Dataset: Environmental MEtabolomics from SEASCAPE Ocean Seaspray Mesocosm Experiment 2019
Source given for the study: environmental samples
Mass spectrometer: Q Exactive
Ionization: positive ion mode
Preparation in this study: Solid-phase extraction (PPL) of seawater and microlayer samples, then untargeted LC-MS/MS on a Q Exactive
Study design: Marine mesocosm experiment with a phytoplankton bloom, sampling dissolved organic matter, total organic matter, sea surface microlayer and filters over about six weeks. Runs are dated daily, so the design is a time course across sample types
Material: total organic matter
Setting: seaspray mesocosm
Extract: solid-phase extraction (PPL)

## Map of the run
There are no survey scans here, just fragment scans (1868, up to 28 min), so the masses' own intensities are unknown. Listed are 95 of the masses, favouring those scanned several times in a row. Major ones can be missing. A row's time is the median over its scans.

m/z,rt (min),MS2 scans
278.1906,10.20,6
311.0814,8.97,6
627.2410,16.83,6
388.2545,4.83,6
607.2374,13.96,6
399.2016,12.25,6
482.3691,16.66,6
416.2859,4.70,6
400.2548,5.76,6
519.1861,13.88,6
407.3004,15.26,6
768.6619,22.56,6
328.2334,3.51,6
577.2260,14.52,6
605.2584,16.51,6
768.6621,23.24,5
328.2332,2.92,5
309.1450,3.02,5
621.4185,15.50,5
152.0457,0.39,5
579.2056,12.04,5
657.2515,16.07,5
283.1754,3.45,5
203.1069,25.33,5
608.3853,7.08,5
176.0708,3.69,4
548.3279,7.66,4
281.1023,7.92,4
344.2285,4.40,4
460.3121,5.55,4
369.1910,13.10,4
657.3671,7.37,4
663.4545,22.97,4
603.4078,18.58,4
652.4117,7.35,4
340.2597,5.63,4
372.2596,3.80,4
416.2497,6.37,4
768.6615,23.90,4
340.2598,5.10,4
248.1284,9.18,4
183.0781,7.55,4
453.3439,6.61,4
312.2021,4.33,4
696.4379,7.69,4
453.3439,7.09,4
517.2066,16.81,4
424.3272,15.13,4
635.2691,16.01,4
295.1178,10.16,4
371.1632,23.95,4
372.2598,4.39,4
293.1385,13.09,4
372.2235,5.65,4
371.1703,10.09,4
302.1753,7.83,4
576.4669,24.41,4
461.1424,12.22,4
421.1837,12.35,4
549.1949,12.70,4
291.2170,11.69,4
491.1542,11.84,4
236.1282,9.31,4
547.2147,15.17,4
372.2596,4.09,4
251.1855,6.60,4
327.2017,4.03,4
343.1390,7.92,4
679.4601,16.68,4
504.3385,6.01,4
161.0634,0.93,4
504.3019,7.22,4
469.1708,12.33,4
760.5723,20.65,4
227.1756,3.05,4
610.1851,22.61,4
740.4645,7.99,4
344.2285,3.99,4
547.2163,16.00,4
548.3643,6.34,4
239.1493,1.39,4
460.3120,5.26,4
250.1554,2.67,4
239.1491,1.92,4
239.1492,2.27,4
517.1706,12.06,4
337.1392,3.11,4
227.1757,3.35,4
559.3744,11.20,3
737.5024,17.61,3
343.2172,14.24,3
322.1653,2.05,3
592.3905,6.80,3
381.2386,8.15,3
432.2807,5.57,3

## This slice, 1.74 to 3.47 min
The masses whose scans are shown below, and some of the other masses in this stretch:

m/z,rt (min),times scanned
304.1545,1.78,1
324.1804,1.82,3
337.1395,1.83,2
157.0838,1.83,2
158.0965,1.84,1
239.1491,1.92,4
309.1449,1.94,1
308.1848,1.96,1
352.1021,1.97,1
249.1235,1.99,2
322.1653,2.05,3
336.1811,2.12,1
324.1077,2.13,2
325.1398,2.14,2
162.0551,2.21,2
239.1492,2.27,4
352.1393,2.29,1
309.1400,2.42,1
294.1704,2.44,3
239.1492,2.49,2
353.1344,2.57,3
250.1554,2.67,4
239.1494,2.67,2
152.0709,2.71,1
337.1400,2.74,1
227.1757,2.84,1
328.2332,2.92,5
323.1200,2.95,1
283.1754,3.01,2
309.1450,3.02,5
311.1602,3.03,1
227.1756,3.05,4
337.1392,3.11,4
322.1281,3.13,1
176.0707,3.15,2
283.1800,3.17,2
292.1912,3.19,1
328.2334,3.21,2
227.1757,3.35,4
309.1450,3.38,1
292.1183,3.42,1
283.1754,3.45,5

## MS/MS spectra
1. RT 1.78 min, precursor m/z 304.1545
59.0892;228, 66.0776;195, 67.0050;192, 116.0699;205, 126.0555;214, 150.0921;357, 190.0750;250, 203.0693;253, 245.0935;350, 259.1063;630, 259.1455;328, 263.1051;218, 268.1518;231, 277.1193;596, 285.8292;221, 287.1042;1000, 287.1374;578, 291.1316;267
Best ion formula, uncertain: C17H22NO4+. Much of the strong signal is not assigned to this ion.

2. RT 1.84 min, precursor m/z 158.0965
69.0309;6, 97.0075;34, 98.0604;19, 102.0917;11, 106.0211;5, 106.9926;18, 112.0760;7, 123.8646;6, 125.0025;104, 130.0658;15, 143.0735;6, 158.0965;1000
Best ion formula, uncertain: C11H12N+. This spectrum alone may not be enough to confirm it.

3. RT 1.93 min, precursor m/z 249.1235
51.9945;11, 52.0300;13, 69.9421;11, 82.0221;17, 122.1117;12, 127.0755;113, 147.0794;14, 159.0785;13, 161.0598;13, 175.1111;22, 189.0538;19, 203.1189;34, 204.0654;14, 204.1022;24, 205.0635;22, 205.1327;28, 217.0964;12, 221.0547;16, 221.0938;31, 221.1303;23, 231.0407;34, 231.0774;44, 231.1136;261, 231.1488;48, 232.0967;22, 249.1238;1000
Ion formula C13H17N2O3+; adduct and structure open. Confidence 0.96.
Annotated peaks:
127.0755 C7H11O2+ loss of C6H6N2O
161.0598 C10H9O2+ loss of C3H8N2O
175.1111 C12H15O+ loss of CH2N2O2
189.0538 C11H9O3+ loss of C2H8N2
203.1189 C12H15N2O+ loss of CH2O2
204.0654 C11H10NO3+ loss of C2H7N
204.1022 C12H14NO2+ loss of CH3NO
217.0964 C12H13N2O2+ loss of CH4O
231.1136 C13H15N2O2+ loss of H2O
232.0967 C13H14NO3+ loss of NH3
249.1238 C13H17N2O3+ precursor

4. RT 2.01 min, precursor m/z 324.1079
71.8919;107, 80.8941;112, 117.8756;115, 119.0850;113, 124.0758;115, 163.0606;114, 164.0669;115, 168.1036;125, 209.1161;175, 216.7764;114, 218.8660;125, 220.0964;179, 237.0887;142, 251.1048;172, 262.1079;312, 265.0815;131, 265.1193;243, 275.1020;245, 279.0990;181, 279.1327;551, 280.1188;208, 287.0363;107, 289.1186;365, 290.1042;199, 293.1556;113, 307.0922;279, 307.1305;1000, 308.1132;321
Precursor loses CO2 to 280.1188. Small ions: 163.0606 C6H11O5+, 124.0758 C7H10NO+.

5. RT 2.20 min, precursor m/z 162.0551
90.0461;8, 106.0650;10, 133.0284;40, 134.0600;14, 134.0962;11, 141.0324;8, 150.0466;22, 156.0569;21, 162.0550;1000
Ion formula C9H8NO2+; adduct and structure open. Confidence 0.98.
Annotated peaks:
90.0461 C7H6+•
106.0650 C7H8N+ loss of C2O2
133.0284 C8H5O2+ loss of CH3N
134.0600 C8H8NO+ loss of CO
162.0550 C9H8NO2+ precursor
Ranked candidates:
0.07 2-(methylcarbamoyl)benzoic acid, CNC(=O)c1ccccc1C(=O)O as [M+H-H2O]+
0.05 N-Methylphthalimide, CN1C(=O)c2ccccc2C1=O as [M+H]+
0.04 Hippuric acid, O=C(O)CNC(=O)c1ccccc1 as [M+H-H2O]+
0.84 other

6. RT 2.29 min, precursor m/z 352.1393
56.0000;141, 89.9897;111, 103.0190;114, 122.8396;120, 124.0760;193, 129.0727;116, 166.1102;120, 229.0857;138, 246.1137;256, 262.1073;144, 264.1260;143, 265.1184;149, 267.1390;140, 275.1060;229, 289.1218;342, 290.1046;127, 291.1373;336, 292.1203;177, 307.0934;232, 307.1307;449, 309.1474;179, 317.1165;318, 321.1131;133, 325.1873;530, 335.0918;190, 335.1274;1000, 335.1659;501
Best ion formula, uncertain: C17H22NO7+. This spectrum alone may not be enough to confirm it. Much of the strong signal is not assigned to this ion.

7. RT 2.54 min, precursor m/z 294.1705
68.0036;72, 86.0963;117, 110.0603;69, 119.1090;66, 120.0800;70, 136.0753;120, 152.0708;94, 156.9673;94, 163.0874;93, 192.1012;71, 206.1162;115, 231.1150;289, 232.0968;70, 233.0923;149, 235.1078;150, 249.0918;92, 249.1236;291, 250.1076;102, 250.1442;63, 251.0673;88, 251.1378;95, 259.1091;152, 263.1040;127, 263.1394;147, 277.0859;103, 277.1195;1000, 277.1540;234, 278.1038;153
Reads as metal adduct ion. A better scan would help confirm this. Confidence 0.70.

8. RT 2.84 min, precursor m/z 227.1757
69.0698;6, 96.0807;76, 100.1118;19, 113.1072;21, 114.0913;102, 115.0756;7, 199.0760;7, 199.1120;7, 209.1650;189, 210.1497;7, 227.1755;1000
Ion formula C12H23N2O2+; adduct and structure open. Confidence 0.99.
Annotated peaks:
96.0807 C6H10N+ loss of C6H13NO2
100.1118 C6H14N+ loss of C6H9NO2
113.1072 C6H13N2+ loss of C6H10O2
114.0913 C6H12NO+ loss of C6H11NO
209.1650 C12H21N2O+ loss of H2O
227.1755 C12H23N2O2+ precursor

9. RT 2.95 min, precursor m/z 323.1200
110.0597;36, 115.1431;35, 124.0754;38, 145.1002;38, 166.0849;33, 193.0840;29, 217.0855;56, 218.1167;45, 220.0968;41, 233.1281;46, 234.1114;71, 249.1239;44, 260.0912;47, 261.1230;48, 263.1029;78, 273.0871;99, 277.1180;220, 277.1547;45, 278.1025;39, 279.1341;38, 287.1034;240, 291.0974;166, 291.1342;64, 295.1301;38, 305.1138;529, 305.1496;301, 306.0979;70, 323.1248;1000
Small ions: 124.0754 C7H10NO+, 110.0597 C6H8NO+.

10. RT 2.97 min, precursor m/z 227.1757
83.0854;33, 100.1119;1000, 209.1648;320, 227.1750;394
Ion formula C12H23N2O2+; adduct and structure open. Confidence 1.00.
Annotated peaks:
100.1119 C6H14N+ loss of C6H9NO2
209.1648 C12H21N2O+ loss of H2O
227.1750 C12H23N2O2+ precursor

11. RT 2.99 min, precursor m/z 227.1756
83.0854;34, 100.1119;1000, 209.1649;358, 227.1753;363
Ion formula C12H23N2O2+; adduct and structure open. Confidence 1.00.
Annotated peaks:
100.1119 C6H14N+ loss of C6H9NO2
209.1649 C12H21N2O+ loss of H2O
227.1753 C12H23N2O2+ precursor

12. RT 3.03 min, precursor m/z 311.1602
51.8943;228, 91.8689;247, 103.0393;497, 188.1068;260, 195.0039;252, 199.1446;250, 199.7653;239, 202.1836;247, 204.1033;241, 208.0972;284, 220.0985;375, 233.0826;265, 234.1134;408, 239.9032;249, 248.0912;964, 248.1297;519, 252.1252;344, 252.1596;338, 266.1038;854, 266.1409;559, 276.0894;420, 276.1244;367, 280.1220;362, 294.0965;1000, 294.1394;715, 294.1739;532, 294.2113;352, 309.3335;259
Best ion formula, uncertain: C15H23N2O5+. Another ion of the same compound would help confirm this.

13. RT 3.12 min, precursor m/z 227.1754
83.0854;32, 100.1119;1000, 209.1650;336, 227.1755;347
Ion formula C12H23N2O2+; adduct and structure open. Confidence 1.00.
Annotated peaks:
100.1119 C6H14N+ loss of C6H9NO2
209.1650 C12H21N2O+ loss of H2O
227.1755 C12H23N2O2+ precursor

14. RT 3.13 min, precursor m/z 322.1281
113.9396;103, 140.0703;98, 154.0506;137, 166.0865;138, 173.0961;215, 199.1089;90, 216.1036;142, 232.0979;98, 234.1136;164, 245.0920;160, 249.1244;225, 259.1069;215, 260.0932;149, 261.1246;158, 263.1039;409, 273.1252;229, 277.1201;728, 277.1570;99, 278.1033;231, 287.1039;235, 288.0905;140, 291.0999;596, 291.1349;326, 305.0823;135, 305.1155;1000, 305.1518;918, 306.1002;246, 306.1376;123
Small ions: 166.0865 C9H12NO2+, 140.0703 C7H10NO2+.

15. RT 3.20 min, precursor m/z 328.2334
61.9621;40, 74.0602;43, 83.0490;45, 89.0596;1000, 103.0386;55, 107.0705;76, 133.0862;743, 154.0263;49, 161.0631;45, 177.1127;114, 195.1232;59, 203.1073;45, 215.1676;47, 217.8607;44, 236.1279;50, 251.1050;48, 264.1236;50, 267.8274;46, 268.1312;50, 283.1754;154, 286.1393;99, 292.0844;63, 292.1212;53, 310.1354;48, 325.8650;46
C14H34NO7+; most likely C14H30O7 as [M+NH4]+. No structure assigned. Confidence 0.90.
Annotated peaks:
83.0490 C5H7O+
89.0596 C4H9O2+
103.0386 C4H7O3+
107.0705 C4H11O3+
133.0862 C6H13O3+
177.1127 C8H17O4+
195.1232 C8H19O5+ loss of C6H15NO2
283.1754 C12H27O7+ loss of C2H7N
Ranked candidates for C14H30O7 [M+NH4]+:
0.48 CCOCCOCCOCCOCCOCCOCCO
0.03 CCC(O)COCCOCCOCCOCCOCCO
0.49 other

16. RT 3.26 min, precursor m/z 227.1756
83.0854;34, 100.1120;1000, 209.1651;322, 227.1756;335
Ion formula C12H23N2O2+; adduct and structure open. Confidence 1.00.
Annotated peaks:
100.1120 C6H14N+ loss of C6H9NO2
209.1651 C12H21N2O+ loss of H2O
227.1756 C12H23N2O2+ precursor

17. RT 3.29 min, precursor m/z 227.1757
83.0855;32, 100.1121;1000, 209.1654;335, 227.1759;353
Ion formula C12H23N2O2+; adduct and structure open. Confidence 1.00.
Annotated peaks:
100.1121 C6H14N+ loss of C6H9NO2
209.1654 C12H21N2O+ loss of H2O
227.1759 C12H23N2O2+ precursor

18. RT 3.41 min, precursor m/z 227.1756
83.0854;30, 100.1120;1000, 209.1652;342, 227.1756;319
Ion formula C12H23N2O2+; adduct and structure open. Confidence 1.00.
Annotated peaks:
100.1120 C6H14N+ loss of C6H9NO2
209.1652 C12H21N2O+ loss of H2O
227.1756 C12H23N2O2+ precursor

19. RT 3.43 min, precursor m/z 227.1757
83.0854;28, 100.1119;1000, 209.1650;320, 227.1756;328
Ion formula C12H23N2O2+; adduct and structure open. Confidence 1.00.
Annotated peaks:
100.1119 C6H14N+ loss of C6H9NO2
209.1650 C12H21N2O+ loss of H2O
227.1756 C12H23N2O2+ precursor

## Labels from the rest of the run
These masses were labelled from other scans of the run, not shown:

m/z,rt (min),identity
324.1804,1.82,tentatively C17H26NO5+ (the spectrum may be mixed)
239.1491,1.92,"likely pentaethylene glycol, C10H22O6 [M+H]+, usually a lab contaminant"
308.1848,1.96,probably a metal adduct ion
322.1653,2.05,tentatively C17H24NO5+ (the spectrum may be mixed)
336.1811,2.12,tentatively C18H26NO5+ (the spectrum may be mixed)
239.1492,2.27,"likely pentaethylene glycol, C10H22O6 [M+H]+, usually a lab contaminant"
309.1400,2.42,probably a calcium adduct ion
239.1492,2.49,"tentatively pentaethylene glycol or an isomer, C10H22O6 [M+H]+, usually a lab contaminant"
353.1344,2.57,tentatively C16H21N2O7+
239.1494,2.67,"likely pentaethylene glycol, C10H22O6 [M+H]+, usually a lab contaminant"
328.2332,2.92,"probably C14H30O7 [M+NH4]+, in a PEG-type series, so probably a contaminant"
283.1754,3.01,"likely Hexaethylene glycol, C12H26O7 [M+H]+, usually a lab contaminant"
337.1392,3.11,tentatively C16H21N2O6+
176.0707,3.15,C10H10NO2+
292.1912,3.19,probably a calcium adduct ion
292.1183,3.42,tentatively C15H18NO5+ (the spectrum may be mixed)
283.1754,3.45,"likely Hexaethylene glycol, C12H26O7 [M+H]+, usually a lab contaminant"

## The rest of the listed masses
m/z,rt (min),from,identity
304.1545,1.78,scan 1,tentatively C17H22NO4+ (the spectrum may be mixed)
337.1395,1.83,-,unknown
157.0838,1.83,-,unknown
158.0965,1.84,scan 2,tentatively C11H12N+
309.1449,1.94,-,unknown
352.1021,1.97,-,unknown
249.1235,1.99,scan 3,C13H17N2O3+
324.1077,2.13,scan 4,unknown
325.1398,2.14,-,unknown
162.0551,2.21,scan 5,C9H8NO2+
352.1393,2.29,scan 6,tentatively C17H22NO7+ (the spectrum may be mixed)
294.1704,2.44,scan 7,probably a metal adduct ion
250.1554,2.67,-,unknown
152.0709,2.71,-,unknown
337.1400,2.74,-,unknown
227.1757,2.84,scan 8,C12H23N2O2+
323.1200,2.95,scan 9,unknown
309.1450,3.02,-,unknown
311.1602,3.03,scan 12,tentatively C15H23N2O5+
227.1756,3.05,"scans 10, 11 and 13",C12H23N2O2+
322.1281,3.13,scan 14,unknown
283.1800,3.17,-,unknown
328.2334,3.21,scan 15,"probably C14H30O7 [M+NH4]+, in a PEG-type series, so probably a contaminant"
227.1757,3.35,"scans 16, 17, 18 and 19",C12H23N2O2+
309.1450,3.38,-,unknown